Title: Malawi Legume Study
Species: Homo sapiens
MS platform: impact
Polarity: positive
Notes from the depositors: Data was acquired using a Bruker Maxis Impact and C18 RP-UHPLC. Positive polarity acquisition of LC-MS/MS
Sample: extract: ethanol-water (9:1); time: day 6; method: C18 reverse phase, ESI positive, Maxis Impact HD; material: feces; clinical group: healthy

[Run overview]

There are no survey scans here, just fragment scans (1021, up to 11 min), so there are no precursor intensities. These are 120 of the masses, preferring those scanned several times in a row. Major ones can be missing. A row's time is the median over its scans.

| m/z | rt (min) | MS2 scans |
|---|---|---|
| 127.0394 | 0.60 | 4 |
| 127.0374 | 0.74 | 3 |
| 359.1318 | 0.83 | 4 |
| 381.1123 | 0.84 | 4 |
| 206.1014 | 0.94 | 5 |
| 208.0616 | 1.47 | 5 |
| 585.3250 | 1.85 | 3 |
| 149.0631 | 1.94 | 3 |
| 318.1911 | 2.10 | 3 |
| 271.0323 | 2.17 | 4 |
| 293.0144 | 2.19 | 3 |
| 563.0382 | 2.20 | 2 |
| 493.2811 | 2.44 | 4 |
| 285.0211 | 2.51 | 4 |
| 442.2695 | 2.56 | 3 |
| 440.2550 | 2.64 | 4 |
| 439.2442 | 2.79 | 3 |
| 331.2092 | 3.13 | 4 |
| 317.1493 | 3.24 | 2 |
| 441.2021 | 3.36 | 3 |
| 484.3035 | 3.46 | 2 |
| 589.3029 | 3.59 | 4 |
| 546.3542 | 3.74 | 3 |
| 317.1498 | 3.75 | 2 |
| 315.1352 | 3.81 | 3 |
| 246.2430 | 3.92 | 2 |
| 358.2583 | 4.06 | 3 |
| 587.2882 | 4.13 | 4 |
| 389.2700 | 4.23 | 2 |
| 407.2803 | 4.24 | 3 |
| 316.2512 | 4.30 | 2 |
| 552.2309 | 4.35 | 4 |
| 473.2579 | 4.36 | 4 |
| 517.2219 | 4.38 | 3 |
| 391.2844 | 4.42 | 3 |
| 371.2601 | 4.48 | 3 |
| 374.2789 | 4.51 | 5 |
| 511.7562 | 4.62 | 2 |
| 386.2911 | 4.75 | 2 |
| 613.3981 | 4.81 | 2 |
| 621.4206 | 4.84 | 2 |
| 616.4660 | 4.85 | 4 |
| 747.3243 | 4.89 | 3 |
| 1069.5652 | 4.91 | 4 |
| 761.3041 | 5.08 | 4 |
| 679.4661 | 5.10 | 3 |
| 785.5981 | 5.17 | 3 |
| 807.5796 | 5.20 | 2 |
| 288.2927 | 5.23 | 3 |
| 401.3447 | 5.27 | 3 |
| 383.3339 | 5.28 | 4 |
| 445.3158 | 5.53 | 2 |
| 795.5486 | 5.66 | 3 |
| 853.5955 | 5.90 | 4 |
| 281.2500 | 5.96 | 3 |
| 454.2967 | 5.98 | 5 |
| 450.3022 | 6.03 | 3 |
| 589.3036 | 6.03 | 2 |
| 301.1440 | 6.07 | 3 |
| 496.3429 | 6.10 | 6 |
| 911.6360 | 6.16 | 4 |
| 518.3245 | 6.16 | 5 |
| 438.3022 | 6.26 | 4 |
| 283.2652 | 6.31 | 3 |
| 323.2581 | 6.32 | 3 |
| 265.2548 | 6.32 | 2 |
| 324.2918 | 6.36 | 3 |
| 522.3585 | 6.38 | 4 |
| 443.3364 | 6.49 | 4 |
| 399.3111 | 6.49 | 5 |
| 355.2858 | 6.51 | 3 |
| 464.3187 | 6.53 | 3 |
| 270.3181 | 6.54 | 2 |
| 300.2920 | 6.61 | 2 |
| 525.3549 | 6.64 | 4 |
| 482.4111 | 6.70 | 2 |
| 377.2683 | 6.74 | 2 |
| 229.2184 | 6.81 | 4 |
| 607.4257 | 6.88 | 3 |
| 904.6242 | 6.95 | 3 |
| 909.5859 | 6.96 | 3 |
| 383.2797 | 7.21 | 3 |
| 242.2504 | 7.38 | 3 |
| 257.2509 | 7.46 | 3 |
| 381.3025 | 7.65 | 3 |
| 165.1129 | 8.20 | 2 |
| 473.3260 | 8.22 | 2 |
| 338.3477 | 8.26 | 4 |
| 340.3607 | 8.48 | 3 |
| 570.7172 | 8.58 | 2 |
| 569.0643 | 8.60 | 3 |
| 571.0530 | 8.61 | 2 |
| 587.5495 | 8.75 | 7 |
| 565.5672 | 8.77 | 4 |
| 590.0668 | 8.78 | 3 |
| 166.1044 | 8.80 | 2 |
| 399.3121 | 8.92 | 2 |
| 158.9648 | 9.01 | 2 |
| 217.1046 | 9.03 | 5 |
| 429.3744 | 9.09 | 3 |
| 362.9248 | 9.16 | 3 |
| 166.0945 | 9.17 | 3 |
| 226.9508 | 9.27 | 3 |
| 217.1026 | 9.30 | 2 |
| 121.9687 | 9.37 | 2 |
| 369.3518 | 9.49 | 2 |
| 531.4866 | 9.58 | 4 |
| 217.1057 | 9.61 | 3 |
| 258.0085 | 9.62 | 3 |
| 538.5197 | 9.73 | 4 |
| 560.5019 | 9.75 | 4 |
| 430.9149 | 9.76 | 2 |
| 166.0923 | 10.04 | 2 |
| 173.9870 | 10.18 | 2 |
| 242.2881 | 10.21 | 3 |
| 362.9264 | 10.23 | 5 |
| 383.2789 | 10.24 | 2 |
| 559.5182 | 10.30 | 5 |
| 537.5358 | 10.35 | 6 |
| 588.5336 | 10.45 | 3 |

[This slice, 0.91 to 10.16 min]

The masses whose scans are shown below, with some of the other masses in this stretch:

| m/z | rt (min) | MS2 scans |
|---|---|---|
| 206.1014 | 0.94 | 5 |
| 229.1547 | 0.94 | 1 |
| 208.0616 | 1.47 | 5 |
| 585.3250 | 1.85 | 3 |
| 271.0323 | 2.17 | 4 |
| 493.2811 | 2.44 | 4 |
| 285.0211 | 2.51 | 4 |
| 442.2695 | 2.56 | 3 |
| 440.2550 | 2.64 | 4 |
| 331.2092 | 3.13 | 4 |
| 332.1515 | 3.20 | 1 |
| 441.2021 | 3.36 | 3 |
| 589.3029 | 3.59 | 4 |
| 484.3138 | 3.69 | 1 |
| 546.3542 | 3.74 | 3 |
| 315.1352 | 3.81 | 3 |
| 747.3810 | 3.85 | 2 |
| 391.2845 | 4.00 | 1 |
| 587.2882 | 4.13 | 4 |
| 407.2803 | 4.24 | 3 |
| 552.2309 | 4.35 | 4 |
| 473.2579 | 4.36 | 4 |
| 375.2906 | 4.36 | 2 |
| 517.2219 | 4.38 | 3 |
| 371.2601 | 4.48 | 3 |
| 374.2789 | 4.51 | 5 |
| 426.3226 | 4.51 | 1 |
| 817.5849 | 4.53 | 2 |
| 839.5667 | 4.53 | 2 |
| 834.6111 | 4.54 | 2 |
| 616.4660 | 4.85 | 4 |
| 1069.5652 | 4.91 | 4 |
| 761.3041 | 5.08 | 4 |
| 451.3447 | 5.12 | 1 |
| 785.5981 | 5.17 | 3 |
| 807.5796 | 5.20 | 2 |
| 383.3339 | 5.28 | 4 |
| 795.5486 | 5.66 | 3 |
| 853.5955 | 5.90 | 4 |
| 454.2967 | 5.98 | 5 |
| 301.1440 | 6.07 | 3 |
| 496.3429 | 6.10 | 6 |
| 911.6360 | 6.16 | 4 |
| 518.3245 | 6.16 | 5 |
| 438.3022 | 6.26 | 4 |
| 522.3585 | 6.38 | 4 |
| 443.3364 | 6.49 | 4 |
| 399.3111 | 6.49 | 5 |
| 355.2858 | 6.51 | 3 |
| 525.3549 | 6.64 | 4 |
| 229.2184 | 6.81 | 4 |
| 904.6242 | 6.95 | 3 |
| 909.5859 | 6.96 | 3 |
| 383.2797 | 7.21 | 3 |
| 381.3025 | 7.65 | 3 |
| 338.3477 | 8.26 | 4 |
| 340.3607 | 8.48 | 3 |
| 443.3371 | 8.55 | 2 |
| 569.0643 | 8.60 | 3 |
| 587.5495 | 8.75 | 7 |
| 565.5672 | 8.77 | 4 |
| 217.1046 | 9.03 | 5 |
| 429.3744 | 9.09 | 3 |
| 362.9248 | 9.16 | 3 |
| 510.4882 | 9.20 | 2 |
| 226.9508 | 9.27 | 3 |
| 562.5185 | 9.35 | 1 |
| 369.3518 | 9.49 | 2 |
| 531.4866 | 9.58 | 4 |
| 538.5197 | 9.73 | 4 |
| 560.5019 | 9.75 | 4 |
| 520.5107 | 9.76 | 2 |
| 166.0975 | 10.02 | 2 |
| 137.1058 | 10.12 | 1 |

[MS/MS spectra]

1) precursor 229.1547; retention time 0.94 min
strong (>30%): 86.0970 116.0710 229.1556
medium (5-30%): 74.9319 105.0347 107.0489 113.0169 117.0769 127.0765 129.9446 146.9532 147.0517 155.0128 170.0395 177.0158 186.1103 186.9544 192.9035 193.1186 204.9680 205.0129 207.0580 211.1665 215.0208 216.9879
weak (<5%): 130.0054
Likely formula C11H20N2O3 ([M+H]+, ion C11H21N2O3+). Estimated probability 0.93. Class: Carboxylic acids and derivatives.
Fragment ions:
229.1556 C11H21N2O3+ precursor
127.0765 C7H11O2+
116.0710 C5H10NO2+
107.0489 C7H7O+
105.0347 C7H5O+
86.0970 C5H12N+
Ranked candidates for C11H20N2O3 [M+H]+:
H-Ile-Pro-OH, CCC(C)C(N)C(=O)N1CCCC1C(=O)O 10%
Leucylproline, CC(C)CC(N)C(=O)N1CCCC1C(=O)O 7%
something else 83%

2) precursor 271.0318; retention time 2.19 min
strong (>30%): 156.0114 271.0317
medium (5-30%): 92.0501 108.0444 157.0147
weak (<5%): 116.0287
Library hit: sulfamethizole; C9H10N4O2S2; [M+H]+; Cc1nnc(NS(=O)(=O)c2ccc(N)cc2)s1. A positional isomer or stereoisomer could give the same spectrum. Compound class: Benzene and substituted derivatives.
Fragment ions:
271.0317 C9H11N4O2S2+ precursor
156.0114 C6H6NO2S+ (*S(=O)(=O)c1ccc(N)cc1)
116.0287 C3H6N3S+
108.0444 C6H6NO+
92.0501 C6H6N+ (*c1ccc(N)cc1)

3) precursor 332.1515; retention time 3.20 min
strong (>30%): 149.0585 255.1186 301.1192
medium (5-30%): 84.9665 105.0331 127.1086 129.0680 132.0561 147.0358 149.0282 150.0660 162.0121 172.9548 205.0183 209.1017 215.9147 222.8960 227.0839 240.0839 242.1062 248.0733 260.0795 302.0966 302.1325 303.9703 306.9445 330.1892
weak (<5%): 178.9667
[M+NH4]+ of C18H18O5, probably Diethylene glycol dibenzoate, O=C(OCCOCCOC(=O)c1ccccc1)c1ccccc1. This scan alone may not settle the call. Estimated probability 0.78.
Fragment ions:
149.0585 C9H9O2+ (*CCOC(=O)c1ccccc1)
105.0331 C7H5O+ benzoyl
Ranked candidates for C18H18O5 [M+NH4]+:
Diethylene glycol dibenzoate, O=C(OCCOCCOC(=O)c1ccccc1)c1ccccc1 78%
something else 22%

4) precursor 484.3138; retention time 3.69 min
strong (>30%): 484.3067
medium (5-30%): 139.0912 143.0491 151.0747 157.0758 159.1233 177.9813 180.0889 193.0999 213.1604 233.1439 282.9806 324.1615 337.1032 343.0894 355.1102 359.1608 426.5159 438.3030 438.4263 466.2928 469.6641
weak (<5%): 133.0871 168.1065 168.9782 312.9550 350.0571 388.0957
Fragments with one fitting formula: 159.1233 C6H15N4O+, 157.0758 C10H9N2+.

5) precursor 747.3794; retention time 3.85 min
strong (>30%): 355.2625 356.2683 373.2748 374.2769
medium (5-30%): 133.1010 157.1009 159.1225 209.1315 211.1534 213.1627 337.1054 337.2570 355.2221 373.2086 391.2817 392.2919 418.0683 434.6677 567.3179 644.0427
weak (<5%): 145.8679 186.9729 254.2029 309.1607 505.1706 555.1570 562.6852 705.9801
Likely formula C36H58O16 ([M+H]+, ion C36H59O16+). Estimated probability 0.94. Class: Steroids and steroid derivatives.
Fragment ions:
567.3179 C30H47O10+
391.2817 C24H39O4+
373.2748 C24H37O3+
373.2086 C15H33O10+
355.2625 C24H35O2+
337.2570 C17H37O6+
337.1054 C20H17O5+
213.1627 C16H21+
209.1315 C16H17+
157.1009 C12H13+
133.1010 C10H13+
Ranked candidates for C36H58O16 [M+H]+:
CC(CCC(=O)O)C1CCC2C3C(O)CC4CC(OC5OC(C(=O)O)C(OC6OC(CO)C(O)C(O)C6O)C(O)C5O)CCC4(C)C3CC(O)C12C (in silico) 9%
CC(CCC(=O)O)C1CCC2C3C(O)CC4CC(OC5OC(C(=O)O)C(O)C(OC6OC(CO)C(O)C(O)C6O)C5O)CCC4(C)C3CC(O)C12C (in silico) 7%
something else 84%

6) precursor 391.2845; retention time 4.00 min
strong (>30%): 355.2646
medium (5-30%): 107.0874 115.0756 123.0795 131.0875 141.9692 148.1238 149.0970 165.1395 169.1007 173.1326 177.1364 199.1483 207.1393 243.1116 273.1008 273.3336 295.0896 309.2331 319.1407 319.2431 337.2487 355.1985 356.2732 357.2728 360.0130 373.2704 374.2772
The ion is C24H39O4+. Estimated probability 1.00. Class: Steroids and steroid derivatives.
Fragment ions:
355.2646 C24H35O2+ (loss of 2 H2O)
319.2431 C24H31+
207.1393 C13H19O2+
199.1483 C15H19+
173.1326 C13H17+
169.1007 C13H13+
149.0970 C10H13O+
123.0795 C8H11O+
115.0756 C6H11O2+

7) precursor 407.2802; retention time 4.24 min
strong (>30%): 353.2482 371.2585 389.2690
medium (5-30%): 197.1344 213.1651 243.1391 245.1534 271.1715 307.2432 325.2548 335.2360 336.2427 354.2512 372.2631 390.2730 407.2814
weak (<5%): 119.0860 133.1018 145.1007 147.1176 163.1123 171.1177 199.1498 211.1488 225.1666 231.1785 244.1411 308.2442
C24H38O5, [M+H]+: 3-alpha-7-beta-12-keto or an isomer (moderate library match). CC(CCC(=O)O)C1CCC2C3C(O)CC4CC(O)CCC4(C)C3CC(=O)C12C.
Fragment ions:
407.2814 C24H39O5+ precursor
389.2690 C24H37O4+ (loss of H2O)
371.2585 C24H35O3+ (loss of 2 H2O)
353.2482 C24H33O2+ (loss of 3 H2O)
335.2360 C24H31O+
325.2548 C23H33O+
307.2432 C23H31+
245.1534 C16H21O2+
213.1651 C16H21+
211.1488 C16H19+
199.1498 C15H19+
171.1177 C13H15+
163.1123 C11H15O+
147.1176 C11H15+
145.1007 C11H13+
133.1018 C10H13+
119.0860 C9H11+

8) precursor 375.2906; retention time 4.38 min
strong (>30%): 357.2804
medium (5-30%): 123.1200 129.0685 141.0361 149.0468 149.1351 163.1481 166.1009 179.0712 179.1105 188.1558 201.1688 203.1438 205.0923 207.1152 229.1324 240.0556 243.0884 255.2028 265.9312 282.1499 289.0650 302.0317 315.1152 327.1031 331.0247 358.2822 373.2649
The ion is C24H39O3+. Estimated probability 0.97.
Fragment ions:
357.2804 C24H37O2+ (loss of H2O)
203.1438 C14H19O+
179.0712 C10H11O3+
163.1481 C12H19+

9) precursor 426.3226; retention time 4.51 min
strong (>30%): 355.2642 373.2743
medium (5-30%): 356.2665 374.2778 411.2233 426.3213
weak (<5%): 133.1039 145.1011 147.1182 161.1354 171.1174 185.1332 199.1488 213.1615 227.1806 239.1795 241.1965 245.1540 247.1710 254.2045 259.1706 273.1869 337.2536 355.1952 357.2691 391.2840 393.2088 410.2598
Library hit: cholic acid; C24H40O5; [M+NH4]+; CC(CCC(=O)O)C1CCC2C3C(O)CC4CC(O)CCC4(C)C3CC(O)C12C. Compound class: Steroids and steroid derivatives.
Fragment ions:
426.3213 C24H44NO5+ precursor
391.2840 C24H39O4+ (loss of H2O + NH3)
373.2743 C24H37O3+ (loss of 2 H2O + NH3)
355.2642 C24H35O2+
337.2536 C24H33O+
227.1806 C17H23+
199.1488 C15H19+
185.1332 C14H17+
171.1174 C13H15+
147.1182 C11H15+
145.1011 C11H13+

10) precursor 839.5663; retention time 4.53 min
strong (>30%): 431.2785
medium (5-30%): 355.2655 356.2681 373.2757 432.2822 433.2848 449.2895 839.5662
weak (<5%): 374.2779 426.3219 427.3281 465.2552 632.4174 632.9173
Appears at about the same time as scan 9, and the two masses fit one molecule, C24H40O5, as [M+NH4]+ there and [2M+Na]+ here. So this ion is probably C48H80NaO10+.
Fragment ions:
839.5662 C48H80NaO10+ precursor
373.2757 C24H37O3+
355.2655 C24H35O2+

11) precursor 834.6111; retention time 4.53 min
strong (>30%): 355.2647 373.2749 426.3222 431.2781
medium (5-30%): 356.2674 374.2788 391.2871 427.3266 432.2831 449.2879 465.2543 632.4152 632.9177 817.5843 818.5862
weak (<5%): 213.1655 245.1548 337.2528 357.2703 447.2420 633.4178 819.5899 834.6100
Appears at about the same time as scan 9, and the two masses fit one molecule, C24H40O5, as [M+NH4]+ there and [2M+NH4]+ here. So this ion is probably C48H84NO10+.
Fragment ions:
834.6100 C48H84NO10+ precursor
817.5843 C48H81O10+ (loss of NH3)
632.4152 C36H58NO8+
449.2879 C26H41O6+
431.2781 C26H39O5+
426.3222 C24H44NO5+
373.2749 C24H37O3+
355.2647 C24H35O2+
337.2528 C24H33O+

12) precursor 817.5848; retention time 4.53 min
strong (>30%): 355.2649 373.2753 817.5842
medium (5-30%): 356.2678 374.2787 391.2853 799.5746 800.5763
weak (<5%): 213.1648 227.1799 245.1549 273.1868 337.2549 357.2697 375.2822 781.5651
Comes out with scan 9, and together they fit one molecule, C24H40O5, as [M+NH4]+ there and [2M+H]+ here. The ion is then C48H81O10+.
Fragment ions:
817.5842 C48H81O10+ precursor
799.5746 C48H79O9+ (loss of H2O)
391.2853 C24H39O4+
373.2753 C24H37O3+
355.2649 C24H35O2+

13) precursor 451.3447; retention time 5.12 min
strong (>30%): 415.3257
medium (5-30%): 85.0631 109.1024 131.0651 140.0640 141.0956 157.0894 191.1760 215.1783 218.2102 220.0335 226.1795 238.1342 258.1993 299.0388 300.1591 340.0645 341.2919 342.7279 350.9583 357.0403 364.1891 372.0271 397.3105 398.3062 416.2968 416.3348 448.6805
The ion is C27H47O5+. This scan alone may not settle the call.

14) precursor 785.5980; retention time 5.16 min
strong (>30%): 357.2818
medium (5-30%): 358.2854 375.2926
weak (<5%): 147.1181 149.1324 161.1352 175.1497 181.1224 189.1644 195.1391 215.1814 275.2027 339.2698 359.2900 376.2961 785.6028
The ion is C48H81O8+. Estimated probability 1.00.
Fragment ions:
375.2926 C24H39O3+
357.2818 C24H37O2+
339.2698 C24H35O+

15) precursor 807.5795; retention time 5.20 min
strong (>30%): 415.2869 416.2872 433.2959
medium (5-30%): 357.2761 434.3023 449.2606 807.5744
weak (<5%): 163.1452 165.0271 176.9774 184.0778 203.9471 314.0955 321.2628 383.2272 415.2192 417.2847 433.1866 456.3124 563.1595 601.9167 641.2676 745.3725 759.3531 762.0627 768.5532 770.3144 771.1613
The ion is C48H80NaO8+. Estimated probability 0.97. Class: Steroids and steroid derivatives.
Fragment ions:
807.5744 C48H80NaO8+ precursor
415.2869 C26H39O4+

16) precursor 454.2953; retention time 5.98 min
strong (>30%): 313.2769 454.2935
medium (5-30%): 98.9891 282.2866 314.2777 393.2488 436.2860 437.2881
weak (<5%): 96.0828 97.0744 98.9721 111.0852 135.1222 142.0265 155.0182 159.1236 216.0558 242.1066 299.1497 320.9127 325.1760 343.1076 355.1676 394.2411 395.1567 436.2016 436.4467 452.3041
[M+H]+ of LPE 16:0, C21H44NO7P (rule-based lipid annotation). The spectrum gives chain length, not branching or attachment site.
Fragment ions:
454.2935 C21H45NO7P+ precursor
436.2860 C21H43NO6P+ (loss of H2O)

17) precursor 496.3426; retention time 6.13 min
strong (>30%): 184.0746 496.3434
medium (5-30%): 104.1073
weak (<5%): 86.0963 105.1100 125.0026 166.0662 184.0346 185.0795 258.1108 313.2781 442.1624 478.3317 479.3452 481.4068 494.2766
lysophosphatidylcholine; LPC 16:0; C24H50NO7P; [M+H]+. Branching and the place of the chain on the backbone are not determined.
Fragment ions:
496.3434 C24H51NO7P+ precursor
478.3317 C24H49NO6P+ (loss of H2O)
166.0662 C12H8N+
104.1073 C5H14NO+
86.0963 C5H12N+

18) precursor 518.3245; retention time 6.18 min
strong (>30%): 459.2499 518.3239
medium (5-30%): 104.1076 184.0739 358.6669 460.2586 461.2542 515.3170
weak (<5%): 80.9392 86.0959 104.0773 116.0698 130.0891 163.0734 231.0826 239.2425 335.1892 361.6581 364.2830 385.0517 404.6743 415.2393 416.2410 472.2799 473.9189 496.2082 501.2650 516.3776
Comes out with scan 17, and the two masses fit one molecule, C24H50NO7P, as [M+H]+ there and [M+Na]+ here. Probably LPC 16:0, C24H50NO7P, as [M+Na]+. Estimated probability 0.74.
Fragment ions:
518.3239 C24H50NNaO7P+ precursor
472.2799 C22H44NNaO6P+ (loss of C2H6O)
459.2499 C21H41NaO7P+ (loss of C3H9N)
116.0698 C5H10NO2+
104.1076 C5H14NO+
86.0959 C5H12N+

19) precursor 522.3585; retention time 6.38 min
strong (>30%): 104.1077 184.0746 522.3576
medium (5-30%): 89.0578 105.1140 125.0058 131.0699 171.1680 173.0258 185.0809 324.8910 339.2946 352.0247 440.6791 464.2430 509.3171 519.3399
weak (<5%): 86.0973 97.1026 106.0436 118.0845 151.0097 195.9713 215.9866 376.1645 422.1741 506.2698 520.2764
Fragments are those of a lysophosphatidylcholine. Mass fits LPC 18:1, C26H52NO7P, as [M+H]+.
Fragment ions:
522.3576 C26H53NO7P+ precursor
131.0699 C6H11O3+
104.1077 C5H14NO+
86.0973 C5H12N+

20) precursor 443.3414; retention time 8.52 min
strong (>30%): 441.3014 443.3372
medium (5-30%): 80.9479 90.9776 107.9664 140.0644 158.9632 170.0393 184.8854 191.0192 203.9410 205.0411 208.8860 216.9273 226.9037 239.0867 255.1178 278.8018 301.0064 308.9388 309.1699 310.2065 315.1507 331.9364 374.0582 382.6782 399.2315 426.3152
Losses from the precursor: NH3 to 426.3152.

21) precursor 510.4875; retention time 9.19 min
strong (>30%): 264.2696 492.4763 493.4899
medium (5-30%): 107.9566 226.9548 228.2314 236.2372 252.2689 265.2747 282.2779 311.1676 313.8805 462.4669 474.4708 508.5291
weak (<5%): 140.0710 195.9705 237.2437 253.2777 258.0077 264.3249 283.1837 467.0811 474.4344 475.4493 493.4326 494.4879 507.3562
The fragments point to ceramide: Cer 18:1;O2/14:0, C32H63NO3, [M+H]+. Double-bond positions are not determined.
Fragment ions:
492.4763 C32H62NO2+ (loss of H2O)
474.4708 C32H60NO+ (loss of 2 H2O)
462.4669 C31H60NO+ (loss of CH4O2)
282.2779 C18H36NO+
264.2696 C18H34N+
252.2689 C17H34N+
236.2372 C16H30N+
228.2314 C14H30NO+

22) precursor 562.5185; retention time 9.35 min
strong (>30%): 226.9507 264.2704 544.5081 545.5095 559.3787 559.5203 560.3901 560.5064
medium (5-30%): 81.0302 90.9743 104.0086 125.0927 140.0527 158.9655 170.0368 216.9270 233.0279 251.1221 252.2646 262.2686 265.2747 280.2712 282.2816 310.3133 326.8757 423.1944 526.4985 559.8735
The fragments point to ceramide: Cer 18:1;O2/18:2, C36H67NO3, [M+H]+.
Fragment ions:
544.5081 C36H66NO2+ (loss of H2O)
526.4985 C36H64NO+ (loss of 2 H2O)
264.2704 C18H34N+

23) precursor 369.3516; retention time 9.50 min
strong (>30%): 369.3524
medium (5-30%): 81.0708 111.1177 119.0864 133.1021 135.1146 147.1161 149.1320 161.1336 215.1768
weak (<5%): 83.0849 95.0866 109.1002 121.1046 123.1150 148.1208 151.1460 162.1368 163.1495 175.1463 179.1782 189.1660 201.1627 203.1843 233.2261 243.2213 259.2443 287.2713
The ion is C27H45+. Estimated probability 1.00.
Fragment ions:
369.3524 C27H45+ precursor
287.2713 C21H35+ (loss of C6H10)
233.2261 C17H29+
201.1627 C15H21+
179.1782 C13H23+
163.1495 C12H19+
161.1336 C12H17+
149.1320 C11H17+
147.1161 C11H15+
133.1021 C10H13+
119.0864 C9H11+
111.1177 C8H15+
109.1002 C8H13+
95.0866 C7H11+
83.0849 C6H11+
81.0708 C6H9+

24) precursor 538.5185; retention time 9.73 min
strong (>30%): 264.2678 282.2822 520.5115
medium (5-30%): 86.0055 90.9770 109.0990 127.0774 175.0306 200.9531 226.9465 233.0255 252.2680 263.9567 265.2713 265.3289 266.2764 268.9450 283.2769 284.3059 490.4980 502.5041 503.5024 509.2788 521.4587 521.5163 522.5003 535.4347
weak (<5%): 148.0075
Level 3: Cer 18:1;O2/16:0 | C34H67NO3 | [M+H]+. Double-bond positions are not determined.
Fragment ions:
520.5115 C34H66NO2+ (loss of H2O)
490.4980 C33H64NO+ (loss of CH4O2)
264.2678 C18H34N+
252.2680 C17H34N+

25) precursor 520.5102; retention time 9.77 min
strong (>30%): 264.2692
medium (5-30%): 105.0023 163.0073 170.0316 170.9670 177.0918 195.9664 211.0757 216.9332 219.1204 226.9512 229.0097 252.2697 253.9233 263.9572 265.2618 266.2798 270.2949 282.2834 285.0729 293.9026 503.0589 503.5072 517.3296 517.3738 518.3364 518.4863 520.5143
Appears at about the same time as scan 24, and the two masses fit one molecule, C34H67NO3, as [M+H]+ there and [M+H-H2O]+ here. So this ion is probably C34H66NO2+.
Fragment ions:
520.5143 C34H66NO2+ precursor
264.2692 C18H34N+
252.2697 C17H34N+

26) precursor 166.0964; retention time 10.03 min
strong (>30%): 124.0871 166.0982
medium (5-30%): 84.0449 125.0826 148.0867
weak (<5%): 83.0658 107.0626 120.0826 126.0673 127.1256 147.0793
Likely formula C8H11N3O ([M+H]+, ion C8H12N3O+). Estimated probability 0.98.
Fragment ions:
166.0982 C8H12N3O+ precursor
148.0867 C8H10N3+ (loss of H2O)
126.0673 C5H8N3O+ (loss of C3H4)
124.0871 C6H10N3+ (loss of C2H2O)
84.0449 C4H6NO+ (loss of C4H6N2)

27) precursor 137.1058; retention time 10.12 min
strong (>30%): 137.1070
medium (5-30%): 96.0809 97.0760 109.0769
The ion is C8H13N2+. Estimated probability 0.92.
Fragment ions:
137.1070 C8H13N2+ precursor
109.0769 C6H9N2+ (loss of C2H4)
97.0760 C5H9N2+ (loss of C3H4)
96.0809 C6H10N+ (loss of C2H3N)

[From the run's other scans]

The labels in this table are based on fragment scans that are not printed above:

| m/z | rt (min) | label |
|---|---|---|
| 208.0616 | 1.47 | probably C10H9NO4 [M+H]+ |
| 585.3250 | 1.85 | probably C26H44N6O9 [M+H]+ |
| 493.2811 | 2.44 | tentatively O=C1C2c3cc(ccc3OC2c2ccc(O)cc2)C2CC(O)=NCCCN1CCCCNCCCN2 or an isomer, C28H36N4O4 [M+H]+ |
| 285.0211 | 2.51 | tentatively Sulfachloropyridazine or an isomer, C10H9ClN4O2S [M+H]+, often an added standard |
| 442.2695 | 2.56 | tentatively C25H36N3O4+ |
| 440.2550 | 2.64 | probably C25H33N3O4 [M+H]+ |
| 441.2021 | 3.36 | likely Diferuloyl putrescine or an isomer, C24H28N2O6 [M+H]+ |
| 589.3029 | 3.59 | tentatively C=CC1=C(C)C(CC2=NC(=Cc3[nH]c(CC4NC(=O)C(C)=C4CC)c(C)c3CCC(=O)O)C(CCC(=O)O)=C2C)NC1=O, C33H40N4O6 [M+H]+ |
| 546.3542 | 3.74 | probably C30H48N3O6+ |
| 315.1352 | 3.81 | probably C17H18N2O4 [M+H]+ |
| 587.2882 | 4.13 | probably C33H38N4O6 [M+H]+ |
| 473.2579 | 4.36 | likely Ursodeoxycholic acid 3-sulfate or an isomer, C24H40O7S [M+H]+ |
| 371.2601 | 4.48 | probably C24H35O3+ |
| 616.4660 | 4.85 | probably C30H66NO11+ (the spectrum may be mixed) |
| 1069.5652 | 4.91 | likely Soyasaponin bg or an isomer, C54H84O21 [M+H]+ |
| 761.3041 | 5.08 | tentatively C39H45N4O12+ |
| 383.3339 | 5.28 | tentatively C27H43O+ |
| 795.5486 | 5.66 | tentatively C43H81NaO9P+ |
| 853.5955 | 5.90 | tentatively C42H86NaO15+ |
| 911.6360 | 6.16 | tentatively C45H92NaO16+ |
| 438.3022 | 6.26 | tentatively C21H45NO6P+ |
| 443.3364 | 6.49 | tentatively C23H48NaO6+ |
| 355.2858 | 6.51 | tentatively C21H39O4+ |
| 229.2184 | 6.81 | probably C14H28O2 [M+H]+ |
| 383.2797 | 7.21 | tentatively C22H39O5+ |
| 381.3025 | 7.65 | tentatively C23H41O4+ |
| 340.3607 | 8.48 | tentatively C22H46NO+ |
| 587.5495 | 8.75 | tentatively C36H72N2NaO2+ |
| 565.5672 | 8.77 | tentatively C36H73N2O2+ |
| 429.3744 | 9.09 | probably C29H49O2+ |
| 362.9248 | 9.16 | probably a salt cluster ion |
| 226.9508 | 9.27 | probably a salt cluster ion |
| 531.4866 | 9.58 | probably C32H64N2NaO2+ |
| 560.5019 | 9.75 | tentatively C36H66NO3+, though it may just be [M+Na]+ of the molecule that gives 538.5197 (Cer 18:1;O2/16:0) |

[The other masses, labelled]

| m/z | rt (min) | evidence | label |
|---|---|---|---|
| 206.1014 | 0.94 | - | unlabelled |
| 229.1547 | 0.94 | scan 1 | probably C11H20N2O3 [M+H]+ |
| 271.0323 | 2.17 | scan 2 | putatively sulfamethizole, C9H10N4O2S2 [M+H]+, often an added standard |
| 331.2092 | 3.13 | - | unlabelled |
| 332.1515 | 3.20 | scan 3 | likely Diethylene glycol dibenzoate, C18H18O5 [M+NH4]+, usually a lab contaminant |
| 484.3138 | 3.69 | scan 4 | unlabelled |
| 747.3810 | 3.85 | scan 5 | probably C36H58O16 [M+H]+ |
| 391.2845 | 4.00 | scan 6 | C24H39O4+ |
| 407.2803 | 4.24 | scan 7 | tentatively 3-alpha-7-beta-12-keto or an isomer, C24H38O5 [M+H]+ |
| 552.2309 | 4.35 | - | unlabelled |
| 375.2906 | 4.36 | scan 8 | C24H39O3+ |
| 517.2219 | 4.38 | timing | probably [M+2Na-H]+ of the molecule that gives 473.2579 (likely Ursodeoxycholic acid 3-sulfate or an isomer) |
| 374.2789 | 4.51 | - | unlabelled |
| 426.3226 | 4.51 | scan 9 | putatively cholic acid, C24H40O5 [M+NH4]+ |
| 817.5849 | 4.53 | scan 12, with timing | probably [2M+H]+ of the molecule that gives 426.3226 (putatively cholic acid) |
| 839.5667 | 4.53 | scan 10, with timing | probably [2M+Na]+ of the molecule that gives 426.3226 (putatively cholic acid) |
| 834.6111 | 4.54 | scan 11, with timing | probably [2M+NH4]+ of the molecule that gives 426.3226 (putatively cholic acid) |
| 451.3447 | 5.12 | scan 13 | probably C27H47O5+ |
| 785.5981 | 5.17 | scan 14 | C48H81O8+ |
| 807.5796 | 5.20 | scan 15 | C48H80NaO8+ |
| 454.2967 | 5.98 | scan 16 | LPE 16:0, C21H44NO7P [M+H]+ |
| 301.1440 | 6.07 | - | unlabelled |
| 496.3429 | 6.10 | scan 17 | LPC 16:0, C24H50NO7P [M+H]+ |
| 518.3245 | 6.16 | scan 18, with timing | probably [M+Na]+ of the molecule that gives 496.3429 (LPC 16:0) |
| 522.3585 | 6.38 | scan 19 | LPC 18:1, C26H52NO7P [M+H]+ |
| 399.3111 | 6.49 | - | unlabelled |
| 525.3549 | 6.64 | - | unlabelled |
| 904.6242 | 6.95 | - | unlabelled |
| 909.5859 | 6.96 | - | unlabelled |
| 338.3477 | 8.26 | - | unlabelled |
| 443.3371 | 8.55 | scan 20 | unlabelled |
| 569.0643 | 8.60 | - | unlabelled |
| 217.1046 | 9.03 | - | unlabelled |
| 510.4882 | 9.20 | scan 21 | Cer 18:1;O2/14:0, C32H63NO3 [M+H]+ |
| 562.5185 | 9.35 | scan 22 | Cer 18:1;O2/18:2, C36H67NO3 [M+H]+ |
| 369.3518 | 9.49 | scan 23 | C27H45+ |
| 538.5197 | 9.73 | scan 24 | Cer 18:1;O2/16:0, C34H67NO3 [M+H]+ |
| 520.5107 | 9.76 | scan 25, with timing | probably [M+H-H2O]+ of the molecule that gives 538.5197 (Cer 18:1;O2/16:0) |
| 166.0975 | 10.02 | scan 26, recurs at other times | probably C8H11N3O [M+H]+ (perhaps background, or a peak's tail) |
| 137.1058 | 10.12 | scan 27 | C8H13N2+ |

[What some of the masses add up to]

- At 4.36 min, 2 masses probably come from one molecule, likely Ursodeoxycholic acid 3-sulfate or an isomer (C24H40O7S): 473.2579 [M+H]+ and 517.2219 [M+2Na-H]+.
- At 4.51 min, 4 masses probably come from one molecule, putatively cholic acid (C24H40O5): 426.3226 [M+NH4]+, 817.5849 [2M+H]+, 839.5667 [2M+Na]+ and 834.6111 [2M+NH4]+.
- At 6.10 min, 2 masses probably come from one molecule, LPC 16:0 (C24H50NO7P): 496.3429 [M+H]+ and 518.3245 [M+Na]+.
- At 9.73 min, 2 masses probably come from one molecule, Cer 18:1;O2/16:0 (C34H67NO3): 538.5197 [M+H]+ and 520.5107 [M+H-H2O]+.